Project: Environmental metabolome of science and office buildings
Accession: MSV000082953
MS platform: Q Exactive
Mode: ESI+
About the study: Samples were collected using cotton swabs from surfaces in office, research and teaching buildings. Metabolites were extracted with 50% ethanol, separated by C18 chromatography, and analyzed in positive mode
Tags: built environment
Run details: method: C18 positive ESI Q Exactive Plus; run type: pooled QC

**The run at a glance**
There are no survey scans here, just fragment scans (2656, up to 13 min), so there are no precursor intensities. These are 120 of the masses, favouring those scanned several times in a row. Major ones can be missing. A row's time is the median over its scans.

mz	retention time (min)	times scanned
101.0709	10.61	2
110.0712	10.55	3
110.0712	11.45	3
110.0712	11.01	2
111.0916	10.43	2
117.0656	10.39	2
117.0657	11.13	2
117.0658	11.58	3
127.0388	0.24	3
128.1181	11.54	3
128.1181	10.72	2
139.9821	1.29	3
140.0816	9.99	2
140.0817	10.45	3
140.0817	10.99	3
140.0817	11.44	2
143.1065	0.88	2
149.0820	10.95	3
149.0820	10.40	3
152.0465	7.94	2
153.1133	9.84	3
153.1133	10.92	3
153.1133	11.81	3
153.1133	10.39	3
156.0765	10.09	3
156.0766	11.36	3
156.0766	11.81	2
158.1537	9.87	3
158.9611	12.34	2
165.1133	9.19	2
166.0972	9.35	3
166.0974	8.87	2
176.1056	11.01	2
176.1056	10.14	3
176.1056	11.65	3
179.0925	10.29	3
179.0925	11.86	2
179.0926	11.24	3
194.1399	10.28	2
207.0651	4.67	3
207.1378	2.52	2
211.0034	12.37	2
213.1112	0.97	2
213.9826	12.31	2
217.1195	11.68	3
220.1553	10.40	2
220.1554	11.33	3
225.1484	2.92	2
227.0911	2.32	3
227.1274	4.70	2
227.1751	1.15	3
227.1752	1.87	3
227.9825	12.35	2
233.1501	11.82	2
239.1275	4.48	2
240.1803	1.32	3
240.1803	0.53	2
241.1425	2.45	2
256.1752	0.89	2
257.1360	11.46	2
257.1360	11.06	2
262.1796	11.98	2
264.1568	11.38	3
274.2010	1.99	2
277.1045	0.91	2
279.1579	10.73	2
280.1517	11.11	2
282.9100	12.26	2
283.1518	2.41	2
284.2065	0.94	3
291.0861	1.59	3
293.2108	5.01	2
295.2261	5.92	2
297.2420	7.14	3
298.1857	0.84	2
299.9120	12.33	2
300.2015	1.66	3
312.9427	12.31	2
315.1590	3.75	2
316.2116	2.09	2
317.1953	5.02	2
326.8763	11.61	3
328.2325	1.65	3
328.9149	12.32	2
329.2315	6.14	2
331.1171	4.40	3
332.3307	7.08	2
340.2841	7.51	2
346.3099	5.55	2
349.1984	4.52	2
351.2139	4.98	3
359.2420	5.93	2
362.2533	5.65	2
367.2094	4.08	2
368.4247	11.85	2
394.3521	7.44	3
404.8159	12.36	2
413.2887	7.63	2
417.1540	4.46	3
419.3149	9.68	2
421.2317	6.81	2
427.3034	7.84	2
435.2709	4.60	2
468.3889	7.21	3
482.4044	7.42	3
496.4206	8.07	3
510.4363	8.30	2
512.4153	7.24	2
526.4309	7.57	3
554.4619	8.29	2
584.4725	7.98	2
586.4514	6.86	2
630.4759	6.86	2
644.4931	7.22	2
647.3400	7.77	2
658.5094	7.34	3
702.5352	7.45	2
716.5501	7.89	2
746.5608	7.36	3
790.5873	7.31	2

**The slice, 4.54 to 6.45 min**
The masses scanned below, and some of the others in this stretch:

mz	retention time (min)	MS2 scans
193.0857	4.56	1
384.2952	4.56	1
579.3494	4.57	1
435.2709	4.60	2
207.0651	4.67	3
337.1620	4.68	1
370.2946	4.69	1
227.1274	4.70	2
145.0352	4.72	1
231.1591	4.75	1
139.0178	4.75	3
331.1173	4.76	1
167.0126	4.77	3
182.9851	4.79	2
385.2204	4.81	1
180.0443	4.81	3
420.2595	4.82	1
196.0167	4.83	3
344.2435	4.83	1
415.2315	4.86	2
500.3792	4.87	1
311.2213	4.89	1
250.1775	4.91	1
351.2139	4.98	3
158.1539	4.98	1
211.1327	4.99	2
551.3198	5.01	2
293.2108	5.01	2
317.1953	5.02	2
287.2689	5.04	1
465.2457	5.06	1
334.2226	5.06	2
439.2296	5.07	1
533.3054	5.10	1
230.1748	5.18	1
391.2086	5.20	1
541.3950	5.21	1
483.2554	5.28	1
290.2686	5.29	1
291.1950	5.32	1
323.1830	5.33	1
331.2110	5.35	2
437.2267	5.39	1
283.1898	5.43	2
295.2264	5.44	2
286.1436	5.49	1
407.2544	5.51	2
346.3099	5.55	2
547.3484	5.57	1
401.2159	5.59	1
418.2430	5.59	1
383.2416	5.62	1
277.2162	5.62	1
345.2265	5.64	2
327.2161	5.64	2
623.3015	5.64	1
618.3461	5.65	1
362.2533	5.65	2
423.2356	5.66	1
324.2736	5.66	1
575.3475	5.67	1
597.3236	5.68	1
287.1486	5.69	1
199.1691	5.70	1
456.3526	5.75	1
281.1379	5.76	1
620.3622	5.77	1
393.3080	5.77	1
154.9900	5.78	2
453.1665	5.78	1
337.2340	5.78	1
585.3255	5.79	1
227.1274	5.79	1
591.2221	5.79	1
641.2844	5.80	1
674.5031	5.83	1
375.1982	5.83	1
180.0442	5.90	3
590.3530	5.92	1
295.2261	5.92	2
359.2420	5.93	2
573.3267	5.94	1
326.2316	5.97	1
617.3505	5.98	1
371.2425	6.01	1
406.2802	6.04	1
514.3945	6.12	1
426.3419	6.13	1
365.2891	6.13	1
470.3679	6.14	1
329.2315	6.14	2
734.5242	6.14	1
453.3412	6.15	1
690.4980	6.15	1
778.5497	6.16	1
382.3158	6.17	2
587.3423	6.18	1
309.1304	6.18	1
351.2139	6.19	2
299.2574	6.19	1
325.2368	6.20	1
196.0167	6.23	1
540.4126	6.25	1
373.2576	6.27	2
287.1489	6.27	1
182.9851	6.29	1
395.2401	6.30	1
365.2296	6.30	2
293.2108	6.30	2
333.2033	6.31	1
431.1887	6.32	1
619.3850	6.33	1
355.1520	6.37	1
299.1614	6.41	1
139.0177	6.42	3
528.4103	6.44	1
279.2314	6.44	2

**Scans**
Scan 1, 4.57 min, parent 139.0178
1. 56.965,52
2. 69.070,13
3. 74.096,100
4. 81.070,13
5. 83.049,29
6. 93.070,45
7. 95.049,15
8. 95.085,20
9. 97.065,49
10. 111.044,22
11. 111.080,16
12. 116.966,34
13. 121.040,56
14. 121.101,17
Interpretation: Not annotated.

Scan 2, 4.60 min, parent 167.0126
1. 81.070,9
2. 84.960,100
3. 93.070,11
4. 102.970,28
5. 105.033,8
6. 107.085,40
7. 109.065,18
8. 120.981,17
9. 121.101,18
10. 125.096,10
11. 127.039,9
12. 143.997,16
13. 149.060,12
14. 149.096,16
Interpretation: Likely inorganic or metal-containing ion. This scan alone may not settle the call.

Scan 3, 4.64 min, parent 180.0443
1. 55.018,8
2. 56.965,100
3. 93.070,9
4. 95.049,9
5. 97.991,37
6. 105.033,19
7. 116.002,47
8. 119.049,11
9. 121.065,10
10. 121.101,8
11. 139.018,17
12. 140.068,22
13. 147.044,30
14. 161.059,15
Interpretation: Probably not a sample metabolite as such: calcium adduct ion, CaC6H10N3O+. This scan alone may not settle the call.

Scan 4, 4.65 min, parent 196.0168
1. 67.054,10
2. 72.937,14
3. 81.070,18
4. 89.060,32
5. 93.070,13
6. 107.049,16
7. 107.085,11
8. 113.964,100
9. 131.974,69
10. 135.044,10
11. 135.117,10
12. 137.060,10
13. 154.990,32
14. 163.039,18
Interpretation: Probably not a sample metabolite as such: iron adduct ion, FeC6H10N3O+.

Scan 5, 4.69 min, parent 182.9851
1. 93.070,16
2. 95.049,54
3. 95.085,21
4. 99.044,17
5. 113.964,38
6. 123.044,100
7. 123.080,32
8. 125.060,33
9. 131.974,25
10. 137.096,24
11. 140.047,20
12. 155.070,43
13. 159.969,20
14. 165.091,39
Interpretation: Probably not a sample metabolite as such: iron adduct ion, FeC5H7N2O2+. This scan alone may not settle the call.

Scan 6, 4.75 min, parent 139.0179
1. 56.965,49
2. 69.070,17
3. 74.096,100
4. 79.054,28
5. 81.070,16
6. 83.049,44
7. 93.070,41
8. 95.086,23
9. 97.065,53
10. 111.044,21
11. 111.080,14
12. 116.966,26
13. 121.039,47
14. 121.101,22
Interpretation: Unassigned.

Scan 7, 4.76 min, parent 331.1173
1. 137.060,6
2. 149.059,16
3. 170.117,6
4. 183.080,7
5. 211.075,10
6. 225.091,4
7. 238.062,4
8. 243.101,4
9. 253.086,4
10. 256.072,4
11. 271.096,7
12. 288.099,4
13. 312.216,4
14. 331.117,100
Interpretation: Losses from the precursor: C2H4O2 to 271.096. Low-mass fragments fit 170.117 C9H16NO2+, 137.060 C8H9O2+.

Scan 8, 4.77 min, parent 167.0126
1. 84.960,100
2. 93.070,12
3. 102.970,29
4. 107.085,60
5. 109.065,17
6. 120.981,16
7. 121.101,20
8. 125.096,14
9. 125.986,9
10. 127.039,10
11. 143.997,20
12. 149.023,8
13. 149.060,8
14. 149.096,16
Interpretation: Probably not a sample metabolite as such: calcium adduct ion, CaC5H7N2O2+.

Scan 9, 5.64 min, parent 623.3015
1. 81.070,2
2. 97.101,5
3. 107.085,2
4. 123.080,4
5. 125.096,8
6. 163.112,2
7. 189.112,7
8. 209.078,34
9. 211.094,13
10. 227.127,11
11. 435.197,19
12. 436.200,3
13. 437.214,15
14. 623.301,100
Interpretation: Best ion formula, uncertain: C30H48NaO12+.
Fragment ions: 81.070 C6H9+; 97.101 C7H13+; 107.085 C8H11+; 123.080 C8H11O+; 125.096 C8H13O+; 163.112 C11H15O+; 189.112 C9H17O4+; 209.078 C9H14NaO4+; 211.094 C9H16NaO4+; 227.127 C12H19O4+; 435.197 C21H32NaO8+; 437.214 C21H34NaO8+; 623.301 C30H48NaO12+ (precursor)

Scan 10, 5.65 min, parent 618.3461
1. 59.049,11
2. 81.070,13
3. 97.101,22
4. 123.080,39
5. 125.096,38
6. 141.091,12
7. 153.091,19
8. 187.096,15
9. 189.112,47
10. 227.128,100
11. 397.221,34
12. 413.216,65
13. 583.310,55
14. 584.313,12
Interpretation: Best ion formula, uncertain: C30H52NO12+. This ion alone may not settle the call.
Fragment ions: 59.049 C3H7O+; 81.070 C6H9+; 97.101 C7H13+; 123.080 C8H11O+; 125.096 C8H13O+; 141.091 C8H13O2+; 153.091 C9H13O2+; 187.096 C9H15O4+; 189.112 C9H17O4+; 227.128 C12H19O4+; 397.221 C21H33O7+; 413.216 C21H33O8+; 583.310 C30H47O11+

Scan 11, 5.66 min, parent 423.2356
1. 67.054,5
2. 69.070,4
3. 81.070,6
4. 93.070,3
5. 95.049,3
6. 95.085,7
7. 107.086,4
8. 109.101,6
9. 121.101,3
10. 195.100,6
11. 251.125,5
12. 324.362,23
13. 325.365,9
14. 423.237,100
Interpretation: Likely formula C21H36O7 ([M+Na]+, ion C21H36NaO7+).
Fragment ions: 67.054 C5H7+; 69.070 C5H9+; 81.070 C6H9+; 93.070 C7H9+; 95.049 C6H7O+; 95.085 C7H11+; 107.086 C8H11+; 109.101 C8H13+; 121.101 C9H13+; 195.100 C9H16NaO3+; 251.125 C12H20NaO4+; 423.237 C21H36NaO7+ (precursor)

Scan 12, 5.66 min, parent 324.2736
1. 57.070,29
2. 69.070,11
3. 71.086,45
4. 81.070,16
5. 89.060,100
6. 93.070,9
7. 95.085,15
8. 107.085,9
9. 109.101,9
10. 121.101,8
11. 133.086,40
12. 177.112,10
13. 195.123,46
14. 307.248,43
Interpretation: Tentatively CCCCCCCCOCCOCCOCCOCCO (C16H34O5, [M+NH4]+). Likely class: Organooxygen compounds.
Fragment ions: 57.070 C4H9+; 69.070 C5H9+; 71.086 C5H11+; 81.070 C6H9+; 89.060 C4H9O2+; 93.070 C7H9+; 95.085 C7H11+; 107.085 C8H11+; 109.101 C8H13+; 121.101 C9H13+; 133.086 C6H13O3+; 177.112 C8H17O4+; 195.123 C8H19O5+; 307.248 C16H35O5+
Candidates for C16H34O5 [M+NH4]+, with the chance of each: CCCCCCCCOCCOCCOCCOCCO: 0.64; other: 0.36

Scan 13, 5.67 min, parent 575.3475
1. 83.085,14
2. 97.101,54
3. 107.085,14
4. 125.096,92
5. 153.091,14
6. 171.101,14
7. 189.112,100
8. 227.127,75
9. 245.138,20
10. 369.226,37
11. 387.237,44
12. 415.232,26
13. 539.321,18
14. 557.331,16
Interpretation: Low-mass fragments fit 171.101 C9H15O3+, 125.096 C8H13O+, 107.085 C8H11+, 97.101 C7H13+, 83.085 C6H11+.

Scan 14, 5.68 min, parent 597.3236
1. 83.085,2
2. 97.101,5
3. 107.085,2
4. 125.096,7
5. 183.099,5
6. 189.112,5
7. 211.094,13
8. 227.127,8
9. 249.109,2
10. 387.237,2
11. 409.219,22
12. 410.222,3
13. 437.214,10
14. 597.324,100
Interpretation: Best ion formula, uncertain: C29H50NaO11+.
Fragment ions: 83.085 C6H11+; 97.101 C7H13+; 107.085 C8H11+; 125.096 C8H13O+; 183.099 C8H16NaO3+; 189.112 C9H17O4+; 211.094 C9H16NaO4+; 227.127 C12H19O4+; 249.109 C12H18NaO4+; 387.237 C20H35O7+; 409.219 C20H34NaO7+; 437.214 C21H34NaO8+; 597.324 C29H50NaO11+ (precursor)

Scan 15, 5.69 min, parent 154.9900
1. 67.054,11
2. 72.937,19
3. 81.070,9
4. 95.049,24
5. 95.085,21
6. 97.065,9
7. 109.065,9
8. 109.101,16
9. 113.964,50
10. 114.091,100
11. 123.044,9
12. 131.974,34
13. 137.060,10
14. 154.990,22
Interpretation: Probably not a sample metabolite as such: iron adduct ion, FeC4H7N2O+. This scan alone may not settle the call.

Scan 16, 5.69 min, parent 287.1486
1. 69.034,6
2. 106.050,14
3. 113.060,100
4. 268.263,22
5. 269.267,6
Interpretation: Tentatively C=C(C)C(=O)OCCOCCOCCOC(=O)C(=C)C (C14H22O6, [M+H]+).
Fragment ions: 69.034 C4H5O+; 113.060 C6H9O2+
Candidates for C14H22O6 [M+H]+, with the chance of each: C=C(C)C(=O)OCCOCCOCCOC(=O)C(=C)C: 0.63; other: 0.37

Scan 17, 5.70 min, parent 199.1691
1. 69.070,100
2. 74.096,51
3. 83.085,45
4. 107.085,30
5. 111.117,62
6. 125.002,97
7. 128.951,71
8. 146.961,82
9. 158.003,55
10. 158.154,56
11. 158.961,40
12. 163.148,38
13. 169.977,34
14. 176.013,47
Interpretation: Best ion formula, uncertain: C12H23O2+. Possibly formed in the source. Much of the strong signal is not assigned to this ion.

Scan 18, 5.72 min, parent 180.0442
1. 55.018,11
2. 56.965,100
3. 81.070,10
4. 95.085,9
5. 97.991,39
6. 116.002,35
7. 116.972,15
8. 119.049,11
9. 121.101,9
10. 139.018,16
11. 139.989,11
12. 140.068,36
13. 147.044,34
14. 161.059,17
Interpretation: Low-mass fragments fit 55.018 C3H3O+.

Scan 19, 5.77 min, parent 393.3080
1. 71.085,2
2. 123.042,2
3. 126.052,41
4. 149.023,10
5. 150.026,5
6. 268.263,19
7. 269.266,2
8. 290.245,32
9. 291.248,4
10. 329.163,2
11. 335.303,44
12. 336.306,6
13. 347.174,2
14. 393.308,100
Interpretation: [M+Na]+ of C21H42N2O3; probably Myristamidopropyl betaine, CCCCCCCCCCCCCC(=O)NCCC[N+](C)(C)CC(=O)[O-] or a near isomer. Likely class: Carboxylic acids and derivatives.
Fragment ions: 71.085 C5H11+; 123.042 C5H8NaO2+; 126.052 C4H9NNaO2+; 268.263 C17H34NO+; 290.245 C17H33NNaO+; 335.303 C19H40N2NaO+; 393.308 C21H42N2NaO3+ (precursor)

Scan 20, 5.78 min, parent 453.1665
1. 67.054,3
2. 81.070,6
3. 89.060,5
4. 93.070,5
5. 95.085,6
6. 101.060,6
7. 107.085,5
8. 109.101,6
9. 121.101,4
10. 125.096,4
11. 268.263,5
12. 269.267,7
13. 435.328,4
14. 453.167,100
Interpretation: Best ion formula, uncertain: C24H30KO6+. This scan alone may not settle the call.
Fragment ions: 67.054 C5H7+; 81.070 C6H9+; 93.070 C7H9+; 95.085 C7H11+; 101.060 C5H9O2+; 107.085 C8H11+; 109.101 C8H13+; 121.101 C9H13+; 125.096 C8H13O+; 453.167 C24H30KO6+ (precursor)

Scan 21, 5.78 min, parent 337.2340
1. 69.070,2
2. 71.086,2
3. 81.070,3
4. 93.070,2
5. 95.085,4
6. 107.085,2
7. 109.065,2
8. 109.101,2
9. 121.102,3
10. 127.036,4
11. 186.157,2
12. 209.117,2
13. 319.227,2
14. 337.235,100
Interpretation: Likely formula C18H34O4 ([M+Na]+, ion C18H34NaO4+). This scan alone may not settle the call.
Fragment ions: 69.070 C5H9+; 71.086 C5H11+; 81.070 C6H9+; 93.070 C7H9+; 95.085 C7H11+; 107.085 C8H11+; 109.065 C7H9O+; 109.101 C8H13+; 121.102 C9H13+; 127.036 C4H8NaO3+; 337.235 C18H34NaO4+ (precursor)

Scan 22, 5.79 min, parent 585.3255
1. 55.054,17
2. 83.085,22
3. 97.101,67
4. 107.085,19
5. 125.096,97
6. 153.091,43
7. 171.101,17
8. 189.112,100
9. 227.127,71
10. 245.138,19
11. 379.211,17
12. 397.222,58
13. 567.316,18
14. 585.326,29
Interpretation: Best ion formula, uncertain: C30H49O11+.
Fragment ions: 55.054 C4H7+; 83.085 C6H11+; 97.101 C7H13+; 107.085 C8H11+; 125.096 C8H13O+; 153.091 C9H13O2+; 171.101 C9H15O3+; 189.112 C9H17O4+; 227.127 C12H19O4+; 245.138 C12H21O5+; 379.211 C21H31O6+; 397.222 C21H33O7+; 567.316 C30H47O10+; 585.326 C30H49O11+ (precursor)

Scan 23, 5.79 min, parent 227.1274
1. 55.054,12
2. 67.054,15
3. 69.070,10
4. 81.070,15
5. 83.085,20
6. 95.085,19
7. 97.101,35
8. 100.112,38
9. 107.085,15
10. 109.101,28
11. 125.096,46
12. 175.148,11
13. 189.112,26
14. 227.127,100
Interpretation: Likely formula C12H18O4 ([M+H]+, ion C12H19O4+).
Fragment ions: 55.054 C4H7+; 67.054 C5H7+; 69.070 C5H9+; 81.070 C6H9+; 83.085 C6H11+; 95.085 C7H11+; 97.101 C7H13+; 107.085 C8H11+; 109.101 C8H13+; 125.096 C8H13O+; 189.112 C9H17O4+; 227.127 C12H19O4+ (precursor)

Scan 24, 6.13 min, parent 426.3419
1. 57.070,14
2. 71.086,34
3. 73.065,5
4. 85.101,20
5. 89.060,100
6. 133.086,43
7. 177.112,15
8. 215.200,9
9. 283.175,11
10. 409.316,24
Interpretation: Tentatively CCCCCCCCCOCCOCCOCCOCCOCCOCCO or a related isomer (C21H44O7, [M+NH4]+). Likely class: Organooxygen compounds.
Fragment ions: 57.070 C4H9+; 71.086 C5H11+; 73.065 C4H9O+; 85.101 C6H13+; 89.060 C4H9O2+; 133.086 C6H13O3+; 177.112 C8H17O4+; 215.200 C13H27O2+; 283.175 C12H27O7+; 409.316 C21H45O7+
Candidates for C21H44O7 [M+NH4]+, with the chance of each: CCCCCCCCCOCCOCCOCCOCCOCCOCCO: 0.37; CC(C)CCCCCCOCCOCCOCCOCCOCCOCCO (in silico): 0.04; other: 0.59

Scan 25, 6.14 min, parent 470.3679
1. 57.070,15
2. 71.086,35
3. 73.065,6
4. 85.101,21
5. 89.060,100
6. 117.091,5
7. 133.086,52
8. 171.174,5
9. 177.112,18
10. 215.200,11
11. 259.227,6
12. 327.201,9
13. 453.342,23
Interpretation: Tentatively CCCCCCCCCOCCOCCOCCOCCOCCOCCOCCO or a related isomer (C23H48O8, [M+NH4]+). Likely class: Organooxygen compounds.
Fragment ions: 57.070 C4H9+; 71.086 C5H11+; 73.065 C4H9O+; 85.101 C6H13+; 89.060 C4H9O2+; 117.091 C6H13O2+; 133.086 C6H13O3+; 171.174 C11H23O+; 177.112 C8H17O4+; 215.200 C13H27O2+; 327.201 C14H31O8+; 453.342 C23H49O8+
Candidates for C23H48O8 [M+NH4]+, with the chance of each: CCCCCCCCCOCCOCCOCCOCCOCCOCCOCCO: 0.41; CCC(C)CCCCCOCCOCCOCCOCCOCCOCCOCCO (in silico): 0.03; CC(C)CCCCCCOCCOCCOCCOCCOCCOCCOCCO (in silico): 0.03; other: 0.53

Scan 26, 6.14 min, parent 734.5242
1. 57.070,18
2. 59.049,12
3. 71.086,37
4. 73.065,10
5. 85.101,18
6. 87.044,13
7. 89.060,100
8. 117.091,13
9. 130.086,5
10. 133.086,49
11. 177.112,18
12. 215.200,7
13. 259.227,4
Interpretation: Tentatively CCCCCCCCCOCCOCCOCCOCCOCCOCCOCCOCCOCCOCCOCCOCCOCCO or a related isomer (C35H72O14, [M+NH4]+). Likely class: Organooxygen compounds.
Fragment ions: 57.070 C4H9+; 59.049 C3H7O+; 71.086 C5H11+; 73.065 C4H9O+; 85.101 C6H13+; 87.044 C4H7O2+; 89.060 C4H9O2+; 117.091 C6H13O2+; 133.086 C6H13O3+; 177.112 C8H17O4+; 215.200 C13H27O2+; 259.227 C15H31O3+
Candidates for C35H72O14 [M+NH4]+, with the chance of each: CCCCCCCCCOCCOCCOCCOCCOCCOCCOCCOCCOCCOCCOCCOCCOCCO: 0.40; other: 0.60

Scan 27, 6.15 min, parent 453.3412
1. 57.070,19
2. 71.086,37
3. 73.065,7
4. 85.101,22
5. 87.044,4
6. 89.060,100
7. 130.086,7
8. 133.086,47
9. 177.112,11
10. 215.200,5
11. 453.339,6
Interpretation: Elutes with scan 25, and the two masses fit one molecule, C23H48O8, as [M+NH4]+ there and [M+H]+ here. Tentatively CCCCCCCCCOCCOCCOCCOCCOCCOCCOCCO (C23H48O8, [M+H]+). Likely class: Organooxygen compounds.
Fragment ions: 57.070 C4H9+; 71.086 C5H11+; 73.065 C4H9O+; 85.101 C6H13+; 87.044 C4H7O2+; 89.060 C4H9O2+; 133.086 C6H13O3+; 177.112 C8H17O4+; 215.200 C13H27O2+; 453.339 C23H49O8+ (precursor)
Candidates for C23H48O8 [M+H]+, with the chance of each: CCCCCCCCCOCCOCCOCCOCCOCCOCCOCCO: 0.55; CC(C)CCCCCCOCCOCCOCCOCCOCCOCCOCCO (in silico): 0.03; other: 0.42

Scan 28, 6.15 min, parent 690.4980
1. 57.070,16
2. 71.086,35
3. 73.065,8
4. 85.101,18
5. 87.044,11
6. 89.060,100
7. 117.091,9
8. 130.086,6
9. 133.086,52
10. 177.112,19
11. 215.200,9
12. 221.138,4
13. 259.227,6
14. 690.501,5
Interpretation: Tentatively CCCCCCCCCOCCOCCOCCOCCOCCOCCOCCOCCOCCOCCOCCOCCO (C33H68O13, [M+NH4]+). Likely class: Organooxygen compounds.
Fragment ions: 57.070 C4H9+; 71.086 C5H11+; 73.065 C4H9O+; 85.101 C6H13+; 87.044 C4H7O2+; 89.060 C4H9O2+; 117.091 C6H13O2+; 133.086 C6H13O3+; 177.112 C8H17O4+; 215.200 C13H27O2+; 221.138 C10H21O5+; 259.227 C15H31O3+; 690.501 C33H72NO13+ (precursor)
Candidates for C33H68O13 [M+NH4]+, with the chance of each: CCCCCCCCCOCCOCCOCCOCCOCCOCCOCCOCCOCCOCCOCCOCCO: 0.53; other: 0.47

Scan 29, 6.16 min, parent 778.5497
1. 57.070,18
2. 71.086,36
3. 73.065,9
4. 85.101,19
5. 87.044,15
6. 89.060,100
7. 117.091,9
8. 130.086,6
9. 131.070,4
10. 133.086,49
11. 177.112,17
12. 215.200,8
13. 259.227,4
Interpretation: Tentatively CCCCCCCCCOCCOCCOCCOCCOCCOCCOCCOCCOCCOCCOCCOCCOCCOCCO or a related isomer (C37H76O15, [M+NH4]+).
Fragment ions: 57.070 C4H9+; 71.086 C5H11+; 73.065 C4H9O+; 85.101 C6H13+; 87.044 C4H7O2+; 89.060 C4H9O2+; 117.091 C6H13O2+; 131.070 C6H11O3+; 133.086 C6H13O3+; 177.112 C8H17O4+; 215.200 C13H27O2+; 259.227 C15H31O3+
Candidates for C37H76O15 [M+NH4]+, with the chance of each: CCCCCCCCCOCCOCCOCCOCCOCCOCCOCCOCCOCCOCCOCCOCCOCCOCCO: 0.38; other: 0.62

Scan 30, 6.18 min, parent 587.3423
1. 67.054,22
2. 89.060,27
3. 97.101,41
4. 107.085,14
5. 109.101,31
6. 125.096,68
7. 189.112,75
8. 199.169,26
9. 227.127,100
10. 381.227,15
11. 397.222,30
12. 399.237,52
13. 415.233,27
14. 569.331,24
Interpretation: Best ion formula, uncertain: C30H51O11+.
Fragment ions: 67.054 C5H7+; 89.060 C4H9O2+; 97.101 C7H13+; 107.085 C8H11+; 109.101 C8H13+; 125.096 C8H13O+; 189.112 C9H17O4+; 199.169 C12H23O2+; 227.127 C12H19O4+; 381.227 C21H33O6+; 397.222 C21H33O7+; 399.237 C21H35O7+; 415.233 C21H35O8+; 569.331 C30H49O10+

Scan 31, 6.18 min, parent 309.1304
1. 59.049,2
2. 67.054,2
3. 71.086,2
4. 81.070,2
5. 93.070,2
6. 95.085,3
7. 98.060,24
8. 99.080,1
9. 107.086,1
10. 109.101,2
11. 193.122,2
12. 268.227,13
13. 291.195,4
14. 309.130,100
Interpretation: Best ion formula, uncertain: C14H22NaO6+. This ion alone may not settle the call.

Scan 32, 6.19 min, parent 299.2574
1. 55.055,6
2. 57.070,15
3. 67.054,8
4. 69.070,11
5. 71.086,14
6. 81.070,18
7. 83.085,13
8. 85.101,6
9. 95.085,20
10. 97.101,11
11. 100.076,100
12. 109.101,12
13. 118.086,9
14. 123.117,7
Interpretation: The ion is C18H35O3+.
Fragment ions: 55.055 C4H7+; 57.070 C4H9+; 67.054 C5H7+; 69.070 C5H9+; 71.086 C5H11+; 81.070 C6H9+; 83.085 C6H11+; 85.101 C6H13+; 95.085 C7H11+; 97.101 C7H13+; 109.101 C8H13+; 123.117 C9H15+
Candidates for C18H34O3 [M+H]+, with the chance of each: FA 18:1+1O, CCCCCCCCC1OC1CCCCCCCC(=O)O: 0.08; 9-Oxooctadecanoic acid, CCCCCCCCCC(=O)CCCCCCCC(=O)O: 0.03; other: 0.89

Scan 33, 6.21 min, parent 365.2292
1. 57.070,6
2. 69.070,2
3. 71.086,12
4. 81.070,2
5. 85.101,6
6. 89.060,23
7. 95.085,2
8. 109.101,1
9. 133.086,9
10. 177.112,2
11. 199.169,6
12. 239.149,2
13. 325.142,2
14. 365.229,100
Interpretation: Likely formula C19H34O5 ([M+Na]+, ion C19H34NaO5+).
Fragment ions: 57.070 C4H9+; 69.070 C5H9+; 71.086 C5H11+; 81.070 C6H9+; 85.101 C6H13+; 95.085 C7H11+; 109.101 C8H13+; 199.169 C12H23O2+; 365.229 C19H34NaO5+ (precursor)

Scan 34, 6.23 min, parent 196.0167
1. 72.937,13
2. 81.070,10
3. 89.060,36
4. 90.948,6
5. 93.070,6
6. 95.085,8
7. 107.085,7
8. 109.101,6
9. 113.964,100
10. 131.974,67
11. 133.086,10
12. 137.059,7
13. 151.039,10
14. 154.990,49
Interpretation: Probably not a sample metabolite as such: iron adduct ion, FeC6H10N3O+.

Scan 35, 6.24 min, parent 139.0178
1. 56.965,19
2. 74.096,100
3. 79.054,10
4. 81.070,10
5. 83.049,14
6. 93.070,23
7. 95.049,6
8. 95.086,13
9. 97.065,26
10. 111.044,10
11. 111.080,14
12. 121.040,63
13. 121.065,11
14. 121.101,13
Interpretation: No annotation.

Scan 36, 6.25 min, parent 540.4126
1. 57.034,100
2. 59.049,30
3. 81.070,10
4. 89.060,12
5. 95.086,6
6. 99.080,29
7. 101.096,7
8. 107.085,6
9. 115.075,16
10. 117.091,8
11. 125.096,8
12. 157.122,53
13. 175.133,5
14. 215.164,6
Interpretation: Likely formula C27H54O9 ([M+NH4]+, ion C27H58NO9+).
Fragment ions: 57.034 C3H5O+; 59.049 C3H7O+; 81.070 C6H9+; 89.060 C4H9O2+; 95.086 C7H11+; 99.080 C6H11O+; 101.096 C6H13O+; 107.085 C8H11+; 115.075 C6H11O2+; 117.091 C6H13O2+; 125.096 C8H13O+; 157.122 C9H17O2+; 175.133 C9H19O3+; 215.164 C12H23O3+
Candidates for C27H54O9 [M+NH4]+, with the chance of each: C=CCOCC(C)OCC(C)OCC(C)OCC(C)OCC(C)OCC(C)OCC(C)OCC(C)O (in silico): 0.09; C=CCOC(C)COC(C)COC(C)COC(C)COC(C)COC(C)COC(C)COC(C)CO (in silico): 0.06; CCC(C)(C)C(=O)OCCCOCCCOCCCOCCCOCCCOCCCOCCCO: 0.04; other: 0.81

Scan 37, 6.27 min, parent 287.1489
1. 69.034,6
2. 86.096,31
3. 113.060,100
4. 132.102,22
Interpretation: Low-mass fragments fit 132.102 C6H14NO2+, 113.060 C6H9O2+, 86.096 C5H12N+, 69.034 C4H5O+.

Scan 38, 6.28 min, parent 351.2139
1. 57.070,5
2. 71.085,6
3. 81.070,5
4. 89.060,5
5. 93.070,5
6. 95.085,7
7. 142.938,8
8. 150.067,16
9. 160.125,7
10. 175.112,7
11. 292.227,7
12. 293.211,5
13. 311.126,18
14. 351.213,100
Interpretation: Best ion formula, uncertain: C18H32NaO5+.
Fragment ions: 57.070 C4H9+; 71.085 C5H11+; 81.070 C6H9+; 93.070 C7H9+; 95.085 C7H11+; 150.067 C9H10O2+•; 160.125 C12H16+•; 175.112 C12H15O+; 293.211 C18H29O3+; 351.213 C18H32NaO5+ (precursor)

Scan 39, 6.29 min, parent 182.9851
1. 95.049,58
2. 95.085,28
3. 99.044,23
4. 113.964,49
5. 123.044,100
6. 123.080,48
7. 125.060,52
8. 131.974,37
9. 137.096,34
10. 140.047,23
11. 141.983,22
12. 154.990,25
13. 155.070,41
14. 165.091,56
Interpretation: Likely inorganic or metal-containing ion. This scan alone may not settle the call.

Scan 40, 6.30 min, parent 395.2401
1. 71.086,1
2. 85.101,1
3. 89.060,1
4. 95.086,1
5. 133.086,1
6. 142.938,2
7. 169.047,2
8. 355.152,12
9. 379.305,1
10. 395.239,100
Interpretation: Best ion formula, uncertain: C20H36NaO6+. This scan alone may not settle the call.

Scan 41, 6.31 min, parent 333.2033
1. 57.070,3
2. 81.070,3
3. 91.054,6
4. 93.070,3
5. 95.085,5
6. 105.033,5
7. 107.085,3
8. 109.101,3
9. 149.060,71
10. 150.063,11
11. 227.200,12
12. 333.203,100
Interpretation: Best ion formula, uncertain: C18H30NaO4+. This ion alone may not settle the call.
Fragment ions: 57.070 C4H9+; 81.070 C6H9+; 91.054 C7H7+; 93.070 C7H9+; 95.085 C7H11+; 105.033 C7H5O+; 107.085 C8H11+; 109.101 C8H13+; 149.060 C9H9O2+; 227.200 C14H27O2+; 333.203 C18H30NaO4+ (precursor)

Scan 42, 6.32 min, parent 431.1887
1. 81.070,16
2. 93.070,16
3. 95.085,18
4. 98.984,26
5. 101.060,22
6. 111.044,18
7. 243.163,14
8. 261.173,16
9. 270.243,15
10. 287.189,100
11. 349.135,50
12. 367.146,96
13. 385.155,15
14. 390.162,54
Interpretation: Best ion formula, uncertain: C20H31O10+. This scan alone may not settle the call. Much of the strong signal is not assigned to this ion.

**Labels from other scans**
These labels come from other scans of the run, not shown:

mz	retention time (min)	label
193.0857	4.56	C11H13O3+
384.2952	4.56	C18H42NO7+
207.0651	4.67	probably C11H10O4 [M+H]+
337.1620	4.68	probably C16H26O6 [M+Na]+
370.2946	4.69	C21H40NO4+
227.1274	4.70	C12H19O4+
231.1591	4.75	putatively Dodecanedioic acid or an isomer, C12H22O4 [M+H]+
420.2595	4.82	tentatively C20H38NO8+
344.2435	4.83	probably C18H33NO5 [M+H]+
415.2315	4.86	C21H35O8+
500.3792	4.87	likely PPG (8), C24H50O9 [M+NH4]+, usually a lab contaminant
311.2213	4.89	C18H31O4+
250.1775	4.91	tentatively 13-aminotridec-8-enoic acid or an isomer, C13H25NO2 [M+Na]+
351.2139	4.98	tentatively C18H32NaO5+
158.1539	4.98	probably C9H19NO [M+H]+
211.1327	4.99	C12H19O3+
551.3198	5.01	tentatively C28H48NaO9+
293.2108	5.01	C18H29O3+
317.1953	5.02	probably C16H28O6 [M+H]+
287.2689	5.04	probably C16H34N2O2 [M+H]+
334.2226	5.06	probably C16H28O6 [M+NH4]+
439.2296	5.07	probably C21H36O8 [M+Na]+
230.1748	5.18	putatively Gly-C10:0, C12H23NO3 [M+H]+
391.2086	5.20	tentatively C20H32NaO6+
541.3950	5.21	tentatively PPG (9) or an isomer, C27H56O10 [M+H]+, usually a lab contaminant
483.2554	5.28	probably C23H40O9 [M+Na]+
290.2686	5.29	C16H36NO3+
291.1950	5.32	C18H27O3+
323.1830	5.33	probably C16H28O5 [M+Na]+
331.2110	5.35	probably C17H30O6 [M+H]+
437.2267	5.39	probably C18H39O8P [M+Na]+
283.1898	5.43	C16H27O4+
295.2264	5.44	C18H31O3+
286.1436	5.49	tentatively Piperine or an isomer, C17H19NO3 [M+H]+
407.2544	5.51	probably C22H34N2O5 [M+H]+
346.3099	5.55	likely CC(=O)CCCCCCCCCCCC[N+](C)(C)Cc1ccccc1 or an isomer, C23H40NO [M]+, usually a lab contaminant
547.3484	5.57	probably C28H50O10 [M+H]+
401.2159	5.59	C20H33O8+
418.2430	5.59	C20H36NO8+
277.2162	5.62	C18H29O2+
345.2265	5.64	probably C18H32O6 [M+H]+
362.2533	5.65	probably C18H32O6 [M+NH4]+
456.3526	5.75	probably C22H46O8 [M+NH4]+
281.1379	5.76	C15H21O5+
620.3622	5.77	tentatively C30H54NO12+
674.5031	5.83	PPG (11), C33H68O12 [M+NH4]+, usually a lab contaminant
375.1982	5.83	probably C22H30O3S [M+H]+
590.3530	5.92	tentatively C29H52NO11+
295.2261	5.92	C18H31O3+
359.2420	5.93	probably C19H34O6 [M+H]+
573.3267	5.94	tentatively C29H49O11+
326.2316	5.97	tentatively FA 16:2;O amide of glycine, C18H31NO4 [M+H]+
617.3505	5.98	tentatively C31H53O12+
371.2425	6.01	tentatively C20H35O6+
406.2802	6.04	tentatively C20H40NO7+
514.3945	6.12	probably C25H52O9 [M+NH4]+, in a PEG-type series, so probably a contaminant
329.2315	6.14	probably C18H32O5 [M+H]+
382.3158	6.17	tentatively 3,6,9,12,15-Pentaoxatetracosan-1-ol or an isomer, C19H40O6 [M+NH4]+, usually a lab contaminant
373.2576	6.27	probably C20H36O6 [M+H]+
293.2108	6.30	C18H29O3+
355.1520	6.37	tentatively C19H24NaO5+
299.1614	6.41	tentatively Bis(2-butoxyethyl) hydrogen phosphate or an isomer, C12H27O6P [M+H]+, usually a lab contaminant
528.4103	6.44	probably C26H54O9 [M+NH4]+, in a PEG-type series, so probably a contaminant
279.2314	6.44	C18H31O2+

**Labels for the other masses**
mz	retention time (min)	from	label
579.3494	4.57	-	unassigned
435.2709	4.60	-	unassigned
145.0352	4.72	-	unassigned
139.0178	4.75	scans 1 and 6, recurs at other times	unassigned (perhaps background, or a peak's tail)
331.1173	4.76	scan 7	unassigned
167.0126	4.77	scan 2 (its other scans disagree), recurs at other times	probably an inorganic or metal-containing ion (perhaps background, or a peak's tail)
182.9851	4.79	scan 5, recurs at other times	probably an iron adduct ion (perhaps background, or a peak's tail)
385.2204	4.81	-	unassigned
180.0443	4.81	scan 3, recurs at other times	probably a calcium adduct ion (perhaps background, or a peak's tail)
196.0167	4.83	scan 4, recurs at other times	probably an iron adduct ion (perhaps background, or a peak's tail)
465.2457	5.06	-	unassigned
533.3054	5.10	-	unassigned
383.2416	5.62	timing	probably [M+H-H2O]+ of the molecule that gives 423.2356 (C21H36O7)
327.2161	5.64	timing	probably [M+H-H2O]+ of the molecule that gives 345.2265 (C18H32O6)
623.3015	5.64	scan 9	tentatively C30H48NaO12+
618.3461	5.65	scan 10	tentatively C30H52NO12+
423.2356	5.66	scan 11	probably C21H36O7 [M+Na]+
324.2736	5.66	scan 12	tentatively CCCCCCCCOCCOCCOCCOCCO, C16H34O5 [M+NH4]+, usually a lab contaminant
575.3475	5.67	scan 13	unassigned
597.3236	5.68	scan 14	tentatively C29H50NaO11+
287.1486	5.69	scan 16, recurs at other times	tentatively C=C(C)C(=O)OCCOCCOCCOC(=O)C(=C)C, C14H22O6 [M+H]+, usually a lab contaminant (perhaps background, or a peak's tail)
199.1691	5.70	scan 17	tentatively C12H23O2+ (the spectrum may be mixed)
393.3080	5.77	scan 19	likely Myristamidopropyl betaine or an isomer, C21H42N2O3 [M+Na]+, usually a lab contaminant
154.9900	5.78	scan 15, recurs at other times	probably an iron adduct ion (perhaps background, or a peak's tail)
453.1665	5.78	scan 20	tentatively C24H30KO6+
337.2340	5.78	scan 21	probably C18H34O4 [M+Na]+
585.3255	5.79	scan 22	tentatively C30H49O11+
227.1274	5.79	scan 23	probably C12H18O4 [M+H]+
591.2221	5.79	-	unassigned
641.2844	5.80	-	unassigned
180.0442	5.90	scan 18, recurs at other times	unassigned (perhaps background, or a peak's tail)
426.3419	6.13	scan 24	tentatively CCCCCCCCCOCCOCCOCCOCCOCCOCCO or an isomer, C21H44O7 [M+NH4]+, usually a lab contaminant
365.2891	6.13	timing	probably [M+H]+ of the molecule that gives 382.3158 (tentatively 3,6,9,12,15-Pentaoxatetracosan-1-ol or an isomer), usually a lab contaminant
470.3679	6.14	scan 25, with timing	probably [M+NH4]+ of the molecule that gives 453.3412 (tentatively CCCCCCCCCOCCOCCOCCOCCOCCOCCOCCO), usually a lab contaminant
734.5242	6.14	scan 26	tentatively CCCCCCCCCOCCOCCOCCOCCOCCOCCOCCOCCOCCOCCOCCOCCOCCO or an isomer, C35H72O14 [M+NH4]+, usually a lab contaminant
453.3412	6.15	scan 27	tentatively CCCCCCCCCOCCOCCOCCOCCOCCOCCOCCO, C23H48O8 [M+H]+, usually a lab contaminant
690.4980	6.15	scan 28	tentatively CCCCCCCCCOCCOCCOCCOCCOCCOCCOCCOCCOCCOCCOCCOCCO, C33H68O13 [M+NH4]+, usually a lab contaminant
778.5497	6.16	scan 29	tentatively CCCCCCCCCOCCOCCOCCOCCOCCOCCOCCOCCOCCOCCOCCOCCOCCOCCO or an isomer, C37H76O15 [M+NH4]+, usually a lab contaminant
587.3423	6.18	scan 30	tentatively C30H51O11+
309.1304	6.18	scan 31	tentatively C14H22NaO6+
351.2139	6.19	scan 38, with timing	probably [M+Na]+ of the molecule that gives 329.2315 (C18H32O5)
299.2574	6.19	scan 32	C18H35O3+
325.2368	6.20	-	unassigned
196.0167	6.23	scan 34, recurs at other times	probably an iron adduct ion (perhaps background, or a peak's tail)
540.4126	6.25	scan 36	probably C27H54O9 [M+NH4]+
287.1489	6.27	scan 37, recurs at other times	unassigned (perhaps background, or a peak's tail)
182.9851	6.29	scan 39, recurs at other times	probably an inorganic or metal-containing ion (perhaps background, or a peak's tail)
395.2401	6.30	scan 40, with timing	probably [M+Na]+ of the molecule that gives 373.2576 (C20H36O6)
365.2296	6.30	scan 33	probably C19H34O5 [M+Na]+
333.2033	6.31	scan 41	tentatively C18H30NaO4+
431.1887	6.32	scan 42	tentatively C20H31O10+ (the spectrum may be mixed)
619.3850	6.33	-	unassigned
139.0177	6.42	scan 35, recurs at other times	unassigned (perhaps background, or a peak's tail)

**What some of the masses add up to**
- At 5.64 min, 2 masses probably come from one molecule, C18H32O6: 345.2265 [M+H]+ and 327.2161 [M+H-H2O]+.
- At 5.66 min, 2 masses probably come from one molecule, C21H36O7: 423.2356 [M+Na]+ and 383.2416 [M+H-H2O]+.
- At 6.14 min, 2 masses probably come from one molecule, C18H32O5: 329.2315 [M+H]+ and 351.2139 [M+Na]+.
- At 6.15 min, 2 masses probably come from one molecule, tentatively CCCCCCCCCOCCOCCOCCOCCOCCOCCOCCO (C23H48O8), usually a lab contaminant: 453.3412 [M+H]+ and 470.3679 [M+NH4]+.
- At 6.17 min, 2 masses probably come from one molecule, tentatively 3,6,9,12,15-Pentaoxatetracosan-1-ol or an isomer (C19H40O6), usually a lab contaminant: 382.3158 [M+NH4]+ and 365.2891 [M+H]+.
- At 6.27 min, 2 masses probably come from one molecule, C20H36O6: 373.2576 [M+H]+ and 395.2401 [M+Na]+.